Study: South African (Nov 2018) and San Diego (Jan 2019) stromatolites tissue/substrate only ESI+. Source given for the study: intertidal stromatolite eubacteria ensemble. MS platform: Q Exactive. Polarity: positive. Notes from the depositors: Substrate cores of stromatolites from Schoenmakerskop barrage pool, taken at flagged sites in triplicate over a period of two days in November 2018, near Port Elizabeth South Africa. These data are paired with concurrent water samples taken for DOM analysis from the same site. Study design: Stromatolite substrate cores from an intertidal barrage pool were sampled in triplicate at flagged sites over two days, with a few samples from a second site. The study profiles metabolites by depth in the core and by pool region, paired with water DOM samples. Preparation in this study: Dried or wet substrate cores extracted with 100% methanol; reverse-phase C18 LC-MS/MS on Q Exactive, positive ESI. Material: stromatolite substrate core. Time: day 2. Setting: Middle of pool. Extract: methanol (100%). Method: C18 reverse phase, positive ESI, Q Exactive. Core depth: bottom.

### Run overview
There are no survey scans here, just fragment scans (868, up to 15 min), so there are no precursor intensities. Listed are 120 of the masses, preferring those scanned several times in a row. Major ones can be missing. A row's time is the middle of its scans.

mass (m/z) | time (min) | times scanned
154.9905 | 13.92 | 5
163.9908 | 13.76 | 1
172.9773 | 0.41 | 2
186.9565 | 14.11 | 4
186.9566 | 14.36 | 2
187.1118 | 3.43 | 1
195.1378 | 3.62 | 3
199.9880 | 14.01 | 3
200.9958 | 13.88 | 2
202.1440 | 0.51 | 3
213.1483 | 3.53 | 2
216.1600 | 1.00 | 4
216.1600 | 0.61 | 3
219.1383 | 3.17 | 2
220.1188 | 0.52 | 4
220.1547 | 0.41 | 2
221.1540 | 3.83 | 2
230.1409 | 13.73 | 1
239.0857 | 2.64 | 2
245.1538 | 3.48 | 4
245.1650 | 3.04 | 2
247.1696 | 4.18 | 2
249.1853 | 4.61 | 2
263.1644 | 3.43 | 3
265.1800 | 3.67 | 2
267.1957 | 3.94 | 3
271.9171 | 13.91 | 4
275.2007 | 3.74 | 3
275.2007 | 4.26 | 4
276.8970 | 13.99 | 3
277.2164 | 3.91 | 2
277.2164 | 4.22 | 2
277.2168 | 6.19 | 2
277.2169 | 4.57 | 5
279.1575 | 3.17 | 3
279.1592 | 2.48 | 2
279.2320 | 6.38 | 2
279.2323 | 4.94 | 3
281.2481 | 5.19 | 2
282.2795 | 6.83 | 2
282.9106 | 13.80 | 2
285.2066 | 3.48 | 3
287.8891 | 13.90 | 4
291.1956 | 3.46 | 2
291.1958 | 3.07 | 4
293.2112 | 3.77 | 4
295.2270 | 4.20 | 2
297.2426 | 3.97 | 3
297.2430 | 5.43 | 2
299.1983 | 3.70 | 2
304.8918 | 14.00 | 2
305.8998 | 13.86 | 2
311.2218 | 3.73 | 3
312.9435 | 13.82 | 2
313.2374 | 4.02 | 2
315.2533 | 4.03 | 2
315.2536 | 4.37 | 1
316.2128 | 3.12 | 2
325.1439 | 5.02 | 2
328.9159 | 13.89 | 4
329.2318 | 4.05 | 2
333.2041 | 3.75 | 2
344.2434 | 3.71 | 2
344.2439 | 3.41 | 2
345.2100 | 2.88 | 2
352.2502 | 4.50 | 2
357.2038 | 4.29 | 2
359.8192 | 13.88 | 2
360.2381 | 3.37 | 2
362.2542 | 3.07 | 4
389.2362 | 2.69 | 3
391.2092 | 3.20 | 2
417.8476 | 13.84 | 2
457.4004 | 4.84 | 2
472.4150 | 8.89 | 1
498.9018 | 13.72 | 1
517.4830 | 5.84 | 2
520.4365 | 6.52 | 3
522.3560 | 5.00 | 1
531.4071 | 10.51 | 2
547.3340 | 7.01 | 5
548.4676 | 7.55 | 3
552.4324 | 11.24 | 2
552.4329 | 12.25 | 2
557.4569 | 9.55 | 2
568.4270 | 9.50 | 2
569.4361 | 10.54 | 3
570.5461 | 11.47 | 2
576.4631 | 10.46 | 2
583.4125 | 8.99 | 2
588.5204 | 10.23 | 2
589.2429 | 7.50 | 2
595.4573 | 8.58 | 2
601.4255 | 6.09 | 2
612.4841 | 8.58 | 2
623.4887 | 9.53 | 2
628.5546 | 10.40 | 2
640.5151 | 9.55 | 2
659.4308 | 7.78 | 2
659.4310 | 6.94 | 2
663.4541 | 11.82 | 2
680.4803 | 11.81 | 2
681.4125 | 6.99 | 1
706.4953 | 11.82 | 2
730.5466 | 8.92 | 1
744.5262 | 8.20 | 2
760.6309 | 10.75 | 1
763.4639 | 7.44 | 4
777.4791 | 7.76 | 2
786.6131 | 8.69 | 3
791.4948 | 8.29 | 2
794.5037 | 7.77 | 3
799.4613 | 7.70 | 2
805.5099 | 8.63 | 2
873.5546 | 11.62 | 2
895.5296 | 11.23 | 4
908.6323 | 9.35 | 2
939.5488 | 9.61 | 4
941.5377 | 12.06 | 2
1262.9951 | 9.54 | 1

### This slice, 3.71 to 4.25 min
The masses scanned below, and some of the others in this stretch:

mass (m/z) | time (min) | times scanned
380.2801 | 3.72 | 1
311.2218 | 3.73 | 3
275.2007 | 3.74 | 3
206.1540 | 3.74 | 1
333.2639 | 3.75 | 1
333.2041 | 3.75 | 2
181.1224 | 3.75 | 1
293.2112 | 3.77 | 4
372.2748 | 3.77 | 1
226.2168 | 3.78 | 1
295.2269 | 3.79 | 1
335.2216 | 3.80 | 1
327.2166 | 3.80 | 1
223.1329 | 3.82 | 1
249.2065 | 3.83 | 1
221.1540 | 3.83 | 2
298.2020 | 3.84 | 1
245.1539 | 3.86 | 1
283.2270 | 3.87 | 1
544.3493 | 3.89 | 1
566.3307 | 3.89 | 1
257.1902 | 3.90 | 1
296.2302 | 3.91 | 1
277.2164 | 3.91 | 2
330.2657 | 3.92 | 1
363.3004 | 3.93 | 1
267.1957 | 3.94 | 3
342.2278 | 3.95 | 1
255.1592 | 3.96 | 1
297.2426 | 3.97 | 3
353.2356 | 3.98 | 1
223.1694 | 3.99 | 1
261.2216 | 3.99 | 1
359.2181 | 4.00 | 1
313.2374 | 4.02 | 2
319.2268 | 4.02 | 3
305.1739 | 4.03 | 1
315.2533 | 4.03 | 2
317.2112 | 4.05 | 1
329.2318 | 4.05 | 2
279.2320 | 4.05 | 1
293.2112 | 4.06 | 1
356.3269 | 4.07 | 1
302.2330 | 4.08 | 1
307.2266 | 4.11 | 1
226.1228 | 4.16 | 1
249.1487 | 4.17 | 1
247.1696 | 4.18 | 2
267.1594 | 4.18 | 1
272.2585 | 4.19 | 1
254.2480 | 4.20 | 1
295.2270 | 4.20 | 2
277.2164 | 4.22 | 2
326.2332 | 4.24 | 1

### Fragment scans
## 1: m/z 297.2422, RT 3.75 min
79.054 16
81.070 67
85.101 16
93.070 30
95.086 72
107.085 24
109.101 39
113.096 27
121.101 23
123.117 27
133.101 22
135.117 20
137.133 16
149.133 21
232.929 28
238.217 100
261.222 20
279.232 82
The ion is C18H33O3+. Estimated probability 1.00.
Assigned peaks:
  279.232 C18H31O2+ loss of H2O
  261.222 C18H29O+ loss of 2 H2O
  149.133 C11H17+ loss of C7H16O3
  137.133 C10H17+ loss of C8H16O3
  135.117 C10H15+ loss of C8H18O3
  133.101 C10H13+
  123.117 C9H15+ loss of C9H18O3
  121.101 C9H13+ loss of C9H20O3
  113.096 C7H13O+ loss of C11H20O2
  109.101 C8H13+ loss of C10H20O3
  107.085 C8H11+ loss of C10H22O3
  95.086 C7H11+
  93.070 C7H9+
  85.101 C6H13+
  81.070 C6H9+
  79.054 C6H7+

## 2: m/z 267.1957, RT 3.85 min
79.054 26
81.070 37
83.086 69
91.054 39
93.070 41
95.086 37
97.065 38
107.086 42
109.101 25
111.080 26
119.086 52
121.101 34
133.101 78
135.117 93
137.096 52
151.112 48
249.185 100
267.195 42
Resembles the [M+H-2H2O]+ spectrum of FA 18:2;O3 (m/z 293.2111); the precursor differs by -C2H2. 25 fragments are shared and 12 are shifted. That gives C16H27O3+. The formula is firmer than the structure.
Assigned peaks:
  267.195 precursor
  249.185 C16H25O2+ loss of H2O
  151.112 C10H15O+ loss of C6H12O2
  137.096 C9H13O+ loss of C7H14O2
  135.117 C10H15+ loss of C6H12O3
  133.101 C10H13+ loss of C6H14O3
  121.101 C9H13+ loss of C7H14O3
  119.086 C9H11+ loss of C7H16O3
  111.080 C7H11O+ loss of C9H16O2
  109.101 C8H13+ loss of C8H14O3
  107.086 C8H11+ loss of C8H16O3
  97.065 C6H9O+ loss of C10H18O2
  95.086 C7H11+ loss of C9H16O3
  93.070 C7H9+ loss of C9H18O3
  91.054 C7H7+ loss of C9H20O3
  83.086 C6H11+ loss of C10H16O3
  81.070 C6H9+ loss of C10H18O3
  79.054 C6H7+ loss of C10H20O3

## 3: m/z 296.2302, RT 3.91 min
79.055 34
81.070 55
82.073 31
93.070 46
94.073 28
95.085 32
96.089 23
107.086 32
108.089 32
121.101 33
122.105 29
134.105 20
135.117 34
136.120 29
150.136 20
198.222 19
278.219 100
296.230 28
The ion is C18H31O3+. The selected precursor is its M+1 isotope peak.

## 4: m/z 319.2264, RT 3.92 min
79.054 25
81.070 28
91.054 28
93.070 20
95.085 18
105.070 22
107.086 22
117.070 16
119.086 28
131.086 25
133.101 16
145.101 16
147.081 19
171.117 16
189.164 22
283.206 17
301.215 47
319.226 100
The ion is C20H31O3+. Estimated probability 1.00.
Assigned peaks:
  319.226 precursor
  301.215 C20H29O2+ loss of H2O
  283.206 C20H27O+ loss of 2 H2O
  189.164 C14H21+ loss of C6H10O3
  171.117 C13H15+ loss of C7H16O3
  147.081 C10H11O+ loss of C10H20O2
  145.101 C11H13+ loss of C9H18O3
  133.101 C10H13+ loss of C10H18O3
  131.086 C10H11+ loss of C10H20O3
  119.086 C9H11+
  117.070 C9H9+
  107.086 C8H11+
  105.070 C8H9+
  95.085 C7H11+
  93.070 C7H9+
  91.054 C7H7+
  81.070 C6H9+
  79.054 C6H7+

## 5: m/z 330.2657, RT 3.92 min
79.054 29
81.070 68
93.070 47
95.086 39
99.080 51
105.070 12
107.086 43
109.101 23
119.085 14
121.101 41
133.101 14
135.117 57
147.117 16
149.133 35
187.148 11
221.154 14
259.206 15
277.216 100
C18H36NO4+; most likely C18H32O4 as [M+NH4]+. No structure assigned. Estimated probability 0.91. Likely class: Fatty Acyls.
Assigned peaks:
  277.216 C18H29O2+ loss of 2 H2O + NH3
  259.206 C18H27O+
  149.133 C11H17+
  147.117 C11H15+
  135.117 C10H15+
  133.101 C10H13+
  121.101 C9H13+
  119.085 C9H11+
  109.101 C8H13+
  107.086 C8H11+
  105.070 C8H9+
  99.080 C6H11O+
  95.086 C7H11+
  93.070 C7H9+
  81.070 C6H9+
  79.054 C6H7+

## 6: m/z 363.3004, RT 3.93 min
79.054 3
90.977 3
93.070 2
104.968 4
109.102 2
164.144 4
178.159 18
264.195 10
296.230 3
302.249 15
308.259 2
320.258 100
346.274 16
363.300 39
Tentative composition C22H39N2O2+. Estimated probability 0.81.
Assigned peaks:
  363.300 precursor
  346.274 C22H36NO2+ loss of NH3
  320.258 C20H34NO2+ loss of C2H5N
  302.249 C20H32NO+ loss of C2H7NO
  264.195 C16H26NO2+ loss of C6H13N
  178.159 C12H20N+ loss of C10H19NO2

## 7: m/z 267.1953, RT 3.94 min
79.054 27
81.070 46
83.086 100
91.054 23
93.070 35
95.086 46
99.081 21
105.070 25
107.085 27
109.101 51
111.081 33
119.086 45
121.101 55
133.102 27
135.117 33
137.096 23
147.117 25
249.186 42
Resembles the [M+H]+ spectrum of b-Caryophyllene oxide (C=C1CCC2OC2(C)CCC2C1CC2(C)C, m/z 221.1900); the precursor differs by +CH2O2. 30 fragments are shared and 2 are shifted. Likely C16H26O3, observed as [M+H]+. The scaffold is a hypothesis.
Assigned peaks:
  249.186 C16H25O2+ loss of H2O
  147.117 C11H15+ loss of C5H12O3
  137.096 C9H13O+ loss of C7H14O2
  135.117 C10H15+ loss of C6H12O3
  133.102 C10H13+ loss of C6H14O3
  121.101 C9H13+ loss of C7H14O3
  119.086 C9H11+ loss of C7H16O3
  111.081 C7H11O+ loss of C9H16O2
  109.101 C8H13+ loss of C8H14O3
  107.085 C8H11+ loss of C8H16O3
  105.070 C8H9+ loss of C8H18O3
  95.086 C7H11+ loss of C9H16O3
  93.070 C7H9+ loss of C9H18O3
  91.054 C7H7+ loss of C9H20O3
  83.086 C6H11+ loss of C10H16O3
  81.070 C6H9+ loss of C10H18O3
  79.054 C6H7+ loss of C10H20O3

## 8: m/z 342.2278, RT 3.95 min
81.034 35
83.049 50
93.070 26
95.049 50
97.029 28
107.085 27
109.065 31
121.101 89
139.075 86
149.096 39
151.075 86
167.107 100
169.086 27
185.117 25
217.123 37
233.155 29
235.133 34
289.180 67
The ion is C18H32NO5+. Estimated probability 0.99.
Assigned peaks:
  289.180 C18H25O3+ loss of 2 H2O + NH3
  233.155 C15H21O2+
  185.117 C10H17O3+ loss of C8H15NO2
  169.086 C9H13O3+ loss of C9H19NO2
  167.107 C10H15O2+ loss of C8H17NO3
  151.075 C9H11O2+ loss of C9H21NO3
  149.096 C10H13O+ loss of C8H19NO4
  139.075 C8H11O2+
  121.101 C9H13+
  109.065 C7H9O+
  107.085 C8H11+
  97.029 C5H5O2+
  95.049 C6H7O+
  93.070 C7H9+
  83.049 C5H7O+
  81.034 C5H5O+

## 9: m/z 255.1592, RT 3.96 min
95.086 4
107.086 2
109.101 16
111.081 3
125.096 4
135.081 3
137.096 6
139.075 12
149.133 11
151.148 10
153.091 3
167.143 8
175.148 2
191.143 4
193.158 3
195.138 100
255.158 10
The ion is C14H23O4+. Estimated probability 0.99.
Assigned peaks:
  255.158 precursor
  195.138 C12H19O2+ loss of C2H4O2
  191.143 C13H19O+ loss of CH2O2 + H2O
  167.143 C11H19O+ loss of C3H4O3
  151.148 C11H19+ loss of C3H4O4
  149.133 C11H17+ loss of C3H6O4
  139.075 C8H11O2+ loss of C6H12O2
  137.096 C9H13O+ loss of C5H10O3
  109.101 C8H13+ loss of C6H10O4
  95.086 C7H11+ loss of C7H12O4

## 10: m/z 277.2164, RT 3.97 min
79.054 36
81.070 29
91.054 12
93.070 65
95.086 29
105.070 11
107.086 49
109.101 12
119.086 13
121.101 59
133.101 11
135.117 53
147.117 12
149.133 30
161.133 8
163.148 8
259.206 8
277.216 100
The ion is C18H29O2+. Estimated probability 1.00.
Assigned peaks:
  277.216 precursor
  259.206 C18H27O+ loss of H2O
  163.148 C12H19+ loss of C6H10O2
  161.133 C12H17+ loss of C6H12O2
  149.133 C11H17+ loss of C7H12O2
  147.117 C11H15+ loss of C7H14O2
  135.117 C10H15+ loss of C8H14O2
  133.101 C10H13+ loss of C8H16O2
  121.101 C9H13+ loss of C9H16O2
  119.086 C9H11+ loss of C9H18O2
  109.101 C8H13+ loss of C10H16O2
  107.086 C8H11+ loss of C10H18O2
  105.070 C8H9+ loss of C10H20O2
  95.086 C7H11+ loss of C11H18O2
  93.070 C7H9+ loss of C11H20O2
  91.054 C7H7+ loss of C11H22O2
  81.070 C6H9+ loss of C12H20O2
  79.054 C6H7+ loss of C12H22O2

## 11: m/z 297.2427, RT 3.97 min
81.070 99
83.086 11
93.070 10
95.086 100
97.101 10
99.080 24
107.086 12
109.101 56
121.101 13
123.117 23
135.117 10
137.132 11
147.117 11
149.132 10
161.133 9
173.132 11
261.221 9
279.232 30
The ion is C18H33O3+. Estimated probability 1.00.
Assigned peaks:
  279.232 C18H31O2+ loss of H2O
  261.221 C18H29O+ loss of 2 H2O
  161.133 C12H17+
  149.132 C11H17+ loss of C7H16O3
  147.117 C11H15+
  137.132 C10H17+ loss of C8H16O3
  135.117 C10H15+ loss of C8H18O3
  123.117 C9H15+ loss of C9H18O3
  121.101 C9H13+ loss of C9H20O3
  109.101 C8H13+ loss of C10H20O3
  107.086 C8H11+ loss of C10H22O3
  99.080 C6H11O+ loss of C12H22O2
  97.101 C7H13+
  95.086 C7H11+
  93.070 C7H9+
  83.086 C6H11+
  81.070 C6H9+

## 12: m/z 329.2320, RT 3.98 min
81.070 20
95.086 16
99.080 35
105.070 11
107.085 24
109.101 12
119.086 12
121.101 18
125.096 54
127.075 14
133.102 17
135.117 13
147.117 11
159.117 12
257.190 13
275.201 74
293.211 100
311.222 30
The ion is C18H33O5+. Estimated probability 1.00.
Assigned peaks:
  311.222 C18H31O4+ loss of H2O
  293.211 C18H29O3+ loss of 2 H2O
  275.201 C18H27O2+ loss of 3 H2O
  257.190 C18H25O+
  159.117 C12H15+
  147.117 C11H15+
  135.117 C10H15+ loss of C8H18O5
  133.102 C10H13+
  127.075 C7H11O2+
  125.096 C8H13O+
  121.101 C9H13+
  119.086 C9H11+
  109.101 C8H13+
  107.085 C8H11+
  105.070 C8H9+
  99.080 C6H11O+
  95.086 C7H11+
  81.070 C6H9+

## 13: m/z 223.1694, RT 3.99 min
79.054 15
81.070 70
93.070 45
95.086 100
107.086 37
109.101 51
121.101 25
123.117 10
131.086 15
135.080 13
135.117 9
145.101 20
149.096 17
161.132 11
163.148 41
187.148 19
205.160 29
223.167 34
The ion is C14H23O2+. Estimated probability 1.00.
Assigned peaks:
  223.167 precursor
  205.160 C14H21O+ loss of H2O
  187.148 C14H19+ loss of 2 H2O
  163.148 C12H19+ loss of C2H4O2
  161.132 C12H17+ loss of C2H6O2
  149.096 C10H13O+ loss of C4H10O
  145.101 C11H13+
  135.117 C10H15+ loss of C4H8O2
  135.080 C9H11O+ loss of C5H12O
  123.117 C9H15+ loss of C5H8O2
  121.101 C9H13+ loss of C5H10O2
  109.101 C8H13+ loss of C6H10O2
  107.086 C8H11+ loss of C6H12O2
  95.086 C7H11+ loss of C7H12O2
  93.070 C7H9+ loss of C7H14O2
  81.070 C6H9+ loss of C8H14O2
  79.054 C6H7+ loss of C8H16O2

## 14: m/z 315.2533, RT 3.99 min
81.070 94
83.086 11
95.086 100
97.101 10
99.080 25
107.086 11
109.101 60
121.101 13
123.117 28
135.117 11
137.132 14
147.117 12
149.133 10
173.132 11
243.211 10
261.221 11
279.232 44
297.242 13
C18H35O4+; most likely C18H34O4 as [M+H]+. No structure assigned. Estimated probability 0.81.
Assigned peaks:
  297.242 C18H33O3+ loss of H2O
  279.232 C18H31O2+ loss of 2 H2O
  261.221 C18H29O+ loss of 3 H2O
  243.211 C18H27+
  173.132 C13H17+
  149.133 C11H17+
  147.117 C11H15+
  137.132 C10H17+ loss of C8H18O4
  135.117 C10H15+
  123.117 C9H15+ loss of C9H20O4
  121.101 C9H13+
  109.101 C8H13+
  107.086 C8H11+
  99.080 C6H11O+
  97.101 C7H13+
  95.086 C7H11+
  83.086 C6H11+
  81.070 C6H9+
Ranked candidates for C18H34O4 [M+H]+:
  18-hydroxy-(9,10)-epoxy-octadecanoate, O=C(O)CCCCCCCC1OC1CCCCCCCCO 0.10
  something else 0.90

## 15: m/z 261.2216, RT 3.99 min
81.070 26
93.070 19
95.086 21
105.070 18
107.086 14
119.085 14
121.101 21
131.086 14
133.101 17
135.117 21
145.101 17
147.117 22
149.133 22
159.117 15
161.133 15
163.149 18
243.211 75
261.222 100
The ion is C18H29O+. Estimated probability 1.00.
Assigned peaks:
  261.222 precursor
  243.211 C18H27+ loss of H2O
  163.149 C12H19+ loss of C6H10O
  161.133 C12H17+ loss of C6H12O
  159.117 C12H15+ loss of C6H14O
  149.133 C11H17+ loss of C7H12O
  147.117 C11H15+ loss of C7H14O
  145.101 C11H13+ loss of C7H16O
  135.117 C10H15+ loss of C8H14O
  133.101 C10H13+ loss of C8H16O
  131.086 C10H11+ loss of C8H18O
  121.101 C9H13+ loss of C9H16O
  119.085 C9H11+ loss of C9H18O
  107.086 C8H11+ loss of C10H18O
  105.070 C8H9+ loss of C10H20O
  95.086 C7H11+ loss of C11H18O
  93.070 C7H9+ loss of C11H20O
  81.070 C6H9+ loss of C12H20O

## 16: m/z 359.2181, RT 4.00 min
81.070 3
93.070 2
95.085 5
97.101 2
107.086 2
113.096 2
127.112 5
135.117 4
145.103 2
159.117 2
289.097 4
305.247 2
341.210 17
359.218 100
Appears at about the same time as scan 14, and together they fit one molecule, C18H34O4, as [M+H]+ there and [M+2Na-H]+ here. Without that clue: Tentative composition C20H32NaO4+. A better scan would help confirm this. Estimated probability 0.69.
Assigned peaks:
  359.218 precursor
  341.210 C20H30NaO3+ loss of H2O
  159.117 C12H15+
  135.117 C10H15+
  127.112 C8H15O+
  113.096 C7H13O+
  107.086 C8H11+
  97.101 C7H13+
  95.085 C7H11+
  93.070 C7H9+
  81.070 C6H9+

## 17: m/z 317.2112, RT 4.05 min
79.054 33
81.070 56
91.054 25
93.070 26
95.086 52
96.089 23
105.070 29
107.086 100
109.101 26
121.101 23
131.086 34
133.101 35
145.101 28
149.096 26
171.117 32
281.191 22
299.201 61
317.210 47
The ion is C20H29O3+. Estimated probability 1.00.
Assigned peaks:
  317.210 precursor
  299.201 C20H27O2+ loss of H2O
  281.191 C20H25O+ loss of 2 H2O
  171.117 C13H15+ loss of C7H14O3
  149.096 C10H13O+ loss of C10H16O2
  145.101 C11H13+ loss of C9H16O3
  133.101 C10H13+ loss of C10H16O3
  131.086 C10H11+ loss of C10H18O3
  121.101 C9H13+ loss of C11H16O3
  109.101 C8H13+
  107.086 C8H11+
  105.070 C8H9+
  95.086 C7H11+
  93.070 C7H9+
  91.054 C7H7+
  81.070 C6H9+
  79.054 C6H7+
Ranked candidates for C20H28O3 [M+H]+:
  CC=CC1CC2OC2C1C=CCC=CCC=CCCCC(=O)O 0.07
  CCC=CCC=CC=CC=CC1OC(=O)CCCC=CCC1O 0.03
  something else 0.90

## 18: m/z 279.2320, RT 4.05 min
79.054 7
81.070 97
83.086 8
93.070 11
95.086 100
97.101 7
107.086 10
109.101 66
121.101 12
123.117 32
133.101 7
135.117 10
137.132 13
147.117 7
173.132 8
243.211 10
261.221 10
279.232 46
Appears at about the same time as scan 14, and together they fit one molecule, C18H34O4, as [M+H]+ there and [M+H-2H2O]+ here. From this scan alone: FA 18:3, C18H30O2, [M+H]+ (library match). The chain is known only by its carbons and double bonds. Class: fatty acid.
Assigned peaks:
  279.232 precursor
  261.221 C18H29O+ loss of H2O
  243.211 C18H27+ loss of 2 H2O
  147.117 C11H15+ loss of C7H16O2
  137.132 C10H17+ loss of C8H14O2
  135.117 C10H15+ loss of C8H16O2
  133.101 C10H13+ loss of C8H18O2
  123.117 C9H15+ loss of C9H16O2
  121.101 C9H13+ loss of C9H18O2
  109.101 C8H13+ loss of C10H18O2
  107.086 C8H11+ loss of C10H20O2
  97.101 C7H13+ loss of C11H18O2
  95.086 C7H11+ loss of C11H20O2
  93.070 C7H9+ loss of C11H22O2
  83.086 C6H11+ loss of C12H20O2
  81.070 C6H9+ loss of C12H22O2
  79.054 C6H7+

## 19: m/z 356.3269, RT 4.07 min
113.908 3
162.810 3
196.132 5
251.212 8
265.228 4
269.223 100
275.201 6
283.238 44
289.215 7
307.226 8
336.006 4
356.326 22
Ranked ion formulas (unconfirmed): C20H42N3O2+ 0.11. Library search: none.

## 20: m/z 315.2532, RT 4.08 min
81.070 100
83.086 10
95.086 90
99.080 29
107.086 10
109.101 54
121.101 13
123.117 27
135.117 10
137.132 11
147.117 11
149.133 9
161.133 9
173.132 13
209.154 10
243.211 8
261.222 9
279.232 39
C18H35O4+; most likely C18H34O4 as [M+H]+. No structure assigned. Estimated probability 0.81.
Assigned peaks:
  279.232 C18H31O2+ loss of 2 H2O
  261.222 C18H29O+ loss of 3 H2O
  243.211 C18H27+
  173.132 C13H17+
  161.133 C12H17+
  149.133 C11H17+
  147.117 C11H15+
  137.132 C10H17+ loss of C8H18O4
  135.117 C10H15+
  123.117 C9H15+ loss of C9H20O4
  121.101 C9H13+
  109.101 C8H13+
  107.086 C8H11+
  99.080 C6H11O+
  95.086 C7H11+
  83.086 C6H11+
  81.070 C6H9+
Ranked candidates for C18H34O4 [M+H]+:
  18-hydroxy-(9,10)-epoxy-octadecanoate, O=C(O)CCCCCCCC1OC1CCCCCCCCO 0.10
  something else 0.90

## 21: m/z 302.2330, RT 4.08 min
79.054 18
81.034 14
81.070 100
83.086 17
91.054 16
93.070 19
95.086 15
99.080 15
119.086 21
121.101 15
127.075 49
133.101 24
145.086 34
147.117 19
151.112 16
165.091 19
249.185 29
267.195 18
C16H32NO4+; most likely C16H28O4 as [M+NH4]+. No structure assigned. Estimated probability 0.94.
Assigned peaks:
  267.195 C16H27O3+ loss of H2O + NH3
  249.185 C16H25O2+ loss of 2 H2O + NH3
  165.091 C10H13O2+
  151.112 C10H15O+
  147.117 C11H15+
  145.086 C7H13O3+ loss of C9H19NO
  133.101 C10H13+
  127.075 C7H11O2+ loss of C9H21NO2
  121.101 C9H13+
  119.086 C9H11+
  99.080 C6H11O+
  95.086 C7H11+
  93.070 C7H9+
  91.054 C7H7+
  83.086 C6H11+
  81.070 C6H9+
  81.034 C5H5O+
  79.054 C6H7+

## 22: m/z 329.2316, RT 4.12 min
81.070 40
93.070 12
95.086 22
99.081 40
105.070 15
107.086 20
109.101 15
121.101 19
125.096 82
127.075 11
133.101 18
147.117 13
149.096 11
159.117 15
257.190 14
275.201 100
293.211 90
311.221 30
The ion is C18H33O5+. Estimated probability 1.00.
Assigned peaks:
  311.221 C18H31O4+ loss of H2O
  293.211 C18H29O3+ loss of 2 H2O
  275.201 C18H27O2+ loss of 3 H2O
  257.190 C18H25O+
  159.117 C12H15+
  149.096 C10H13O+
  147.117 C11H15+
  133.101 C10H13+
  127.075 C7H11O2+
  125.096 C8H13O+
  121.101 C9H13+
  109.101 C8H13+
  107.086 C8H11+
  105.070 C8H9+
  99.081 C6H11O+
  95.086 C7H11+
  93.070 C7H9+
  81.070 C6H9+

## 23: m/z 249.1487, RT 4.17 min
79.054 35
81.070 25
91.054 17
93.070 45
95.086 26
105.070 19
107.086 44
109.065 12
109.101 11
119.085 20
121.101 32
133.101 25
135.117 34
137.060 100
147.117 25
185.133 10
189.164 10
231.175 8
The ion is C15H21O3+. Estimated probability 1.00.
Assigned peaks:
  185.133 C14H17+ loss of CH2O2 + H2O
  147.117 C11H15+ loss of C4H6O3
  137.060 C8H9O2+ loss of C7H12O
  135.117 C10H15+ loss of C5H6O3
  133.101 C10H13+ loss of C5H8O3
  121.101 C9H13+ loss of C6H8O3
  119.085 C9H11+ loss of C6H10O3
  109.101 C8H13+ loss of C7H8O3
  109.065 C7H9O+ loss of C8H12O2
  107.086 C8H11+ loss of C7H10O3
  105.070 C8H9+ loss of C7H12O3
  95.086 C7H11+ loss of C8H10O3
  93.070 C7H9+ loss of C8H12O3
  91.054 C7H7+ loss of C8H14O3
  81.070 C6H9+ loss of C9H12O3
  79.054 C6H7+ loss of C9H14O3

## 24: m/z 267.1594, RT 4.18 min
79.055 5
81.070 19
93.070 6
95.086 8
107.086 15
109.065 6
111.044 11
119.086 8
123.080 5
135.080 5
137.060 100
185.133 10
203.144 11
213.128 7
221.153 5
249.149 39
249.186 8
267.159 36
The ion is C15H23O4+. Estimated probability 1.00.
Assigned peaks:
  267.159 precursor
  249.149 C15H21O3+ loss of H2O
  221.153 C14H21O2+ loss of CH2O2
  213.128 C15H17O+ loss of 3 H2O
  203.144 C14H19O+ loss of CH2O2 + H2O
  185.133 C14H17+
  137.060 C8H9O2+ loss of C7H14O2
  135.080 C9H11O+ loss of C6H12O3
  123.080 C8H11O+ loss of C7H12O3
  119.086 C9H11+ loss of C6H12O4
  111.044 C6H7O2+ loss of C9H16O2
  109.065 C7H9O+ loss of C8H14O3
  107.086 C8H11+ loss of C7H12O4
  95.086 C7H11+ loss of C8H12O4
  93.070 C7H9+ loss of C8H14O4
  81.070 C6H9+ loss of C9H14O4
  79.055 C6H7+ loss of C9H16O4

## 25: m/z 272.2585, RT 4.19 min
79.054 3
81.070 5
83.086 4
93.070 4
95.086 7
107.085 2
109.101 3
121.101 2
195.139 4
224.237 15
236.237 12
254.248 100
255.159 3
C16H34NO2+; most likely C16H33NO2 as [M+H]+. No structure assigned. Estimated probability 0.99.
Assigned peaks:
  254.248 C16H32NO+ loss of H2O
  236.237 C16H30N+ loss of 2 H2O
  224.237 C15H30N+ loss of CH4O2
  95.086 C7H11+
  83.086 C6H11+ loss of C10H23NO2
  81.070 C6H9+

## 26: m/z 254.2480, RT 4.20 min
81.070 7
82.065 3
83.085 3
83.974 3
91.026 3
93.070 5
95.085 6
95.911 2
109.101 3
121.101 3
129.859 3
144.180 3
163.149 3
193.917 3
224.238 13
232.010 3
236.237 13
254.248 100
Elutes with scan 25, and the two masses fit one molecule, C16H33NO2, as [M+H]+ there and [M+H-H2O]+ here. So this ion is probably C16H32NO+.
Assigned peaks:
  254.248 precursor
  236.237 C16H30N+ loss of H2O
  224.238 C15H30N+ loss of CH2O
  121.101 C9H13+
  109.101 C8H13+ loss of C8H19NO
  95.085 C7H11+ loss of C9H21NO
  93.070 C7H9+
  83.085 C6H11+ loss of C10H21NO
  82.065 C5H8N+ loss of C11H24O
  81.070 C6H9+ loss of C10H23NO

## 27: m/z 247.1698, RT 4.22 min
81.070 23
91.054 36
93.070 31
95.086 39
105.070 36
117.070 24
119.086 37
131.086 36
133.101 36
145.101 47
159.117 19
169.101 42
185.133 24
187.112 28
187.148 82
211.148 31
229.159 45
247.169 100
The ion is C16H23O2+. Estimated probability 1.00.
Assigned peaks:
  247.169 precursor
  229.159 C16H21O+ loss of H2O
  211.148 C16H19+ loss of 2 H2O
  187.148 C14H19+ loss of C2H4O2
  187.112 C13H15O+ loss of C3H8O
  185.133 C14H17+ loss of C2H6O2
  169.101 C13H13+
  159.117 C12H15+ loss of C4H8O2
  145.101 C11H13+ loss of C5H10O2
  133.101 C10H13+ loss of C6H10O2
  131.086 C10H11+ loss of C6H12O2
  119.086 C9H11+ loss of C7H12O2
  117.070 C9H9+ loss of C7H14O2
  105.070 C8H9+ loss of C8H14O2
  95.086 C7H11+ loss of C9H12O2
  93.070 C7H9+ loss of C9H14O2
  91.054 C7H7+ loss of C9H16O2
  81.070 C6H9+ loss of C10H14O2

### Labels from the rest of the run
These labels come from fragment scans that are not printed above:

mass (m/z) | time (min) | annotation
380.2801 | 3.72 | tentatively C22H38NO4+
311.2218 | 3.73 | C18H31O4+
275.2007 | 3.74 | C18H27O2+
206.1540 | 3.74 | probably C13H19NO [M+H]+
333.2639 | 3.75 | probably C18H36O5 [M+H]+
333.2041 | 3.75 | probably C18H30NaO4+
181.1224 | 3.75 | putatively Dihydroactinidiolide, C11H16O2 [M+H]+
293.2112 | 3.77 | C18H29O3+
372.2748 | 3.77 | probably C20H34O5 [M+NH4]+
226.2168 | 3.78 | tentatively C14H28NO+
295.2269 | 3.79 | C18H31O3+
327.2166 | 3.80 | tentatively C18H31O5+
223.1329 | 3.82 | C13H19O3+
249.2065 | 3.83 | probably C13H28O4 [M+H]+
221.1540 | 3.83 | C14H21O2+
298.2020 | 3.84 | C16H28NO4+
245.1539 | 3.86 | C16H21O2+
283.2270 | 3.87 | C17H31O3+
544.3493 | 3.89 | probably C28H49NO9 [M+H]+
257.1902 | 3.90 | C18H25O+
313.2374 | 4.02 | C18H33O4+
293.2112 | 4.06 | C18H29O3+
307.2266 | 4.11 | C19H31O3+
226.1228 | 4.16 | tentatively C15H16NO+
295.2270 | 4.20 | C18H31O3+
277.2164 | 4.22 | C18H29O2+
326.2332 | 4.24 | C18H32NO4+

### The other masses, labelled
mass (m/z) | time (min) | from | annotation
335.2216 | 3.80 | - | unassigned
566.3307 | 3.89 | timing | probably [M+Na]+ of the molecule that gives 544.3493 (C28H49NO9)
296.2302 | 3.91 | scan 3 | perhaps an isotope peak of C18H31O3+
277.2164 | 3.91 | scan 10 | C18H29O2+
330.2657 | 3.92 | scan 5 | probably C18H32O4 [M+NH4]+
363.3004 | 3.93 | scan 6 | tentatively C22H39N2O2+
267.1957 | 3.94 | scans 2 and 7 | probably C16H26O3 [M+H]+
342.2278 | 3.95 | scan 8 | C18H32NO5+
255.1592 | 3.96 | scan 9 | C14H23O4+
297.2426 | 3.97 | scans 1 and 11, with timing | probably [M+H-H2O]+ of the molecule that gives 315.2533 (C18H34O4)
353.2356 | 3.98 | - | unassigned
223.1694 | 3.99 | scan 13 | C14H23O2+
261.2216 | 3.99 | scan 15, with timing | probably [M+H-H2O]+ of the molecule that gives 279.2320 (putatively FA 18:3)
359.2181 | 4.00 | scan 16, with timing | tentatively C20H32NaO4+, though it may just be [M+2Na-H]+ of the molecule that gives 315.2533 (C18H34O4)
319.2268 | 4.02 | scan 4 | C20H31O3+
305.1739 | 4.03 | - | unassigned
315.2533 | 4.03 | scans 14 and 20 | probably C18H34O4 [M+H]+
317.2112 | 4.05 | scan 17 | C20H29O3+
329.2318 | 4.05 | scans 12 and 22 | C18H33O5+
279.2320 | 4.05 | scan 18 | putatively FA 18:3, C18H30O2 [M+H]+
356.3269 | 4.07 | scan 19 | unassigned
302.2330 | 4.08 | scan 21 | probably C16H28O4 [M+NH4]+
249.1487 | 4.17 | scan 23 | C15H21O3+
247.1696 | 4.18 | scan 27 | C16H23O2+
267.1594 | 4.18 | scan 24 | C15H23O4+
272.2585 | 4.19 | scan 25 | probably C16H33NO2 [M+H]+
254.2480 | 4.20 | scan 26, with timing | probably [M+H-H2O]+ of the molecule that gives 272.2585 (C16H33NO2)

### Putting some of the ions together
- At 3.89 min, 2 masses probably come from one molecule, C28H49NO9: 544.3493 [M+H]+ and 566.3307 [M+Na]+.
- At 4.03 min, 2 masses probably come from one molecule, C18H34O4: 315.2533 [M+H]+ and 297.2426 [M+H-H2O]+.
- At 4.05 min, 2 masses probably come from one molecule, putatively FA 18:3 (C18H30O2): 279.2320 [M+H]+ and 261.2216 [M+H-H2O]+.
- At 4.19 min, 2 masses probably come from one molecule, C16H33NO2: 272.2585 [M+H]+ and 254.2480 [M+H-H2O]+.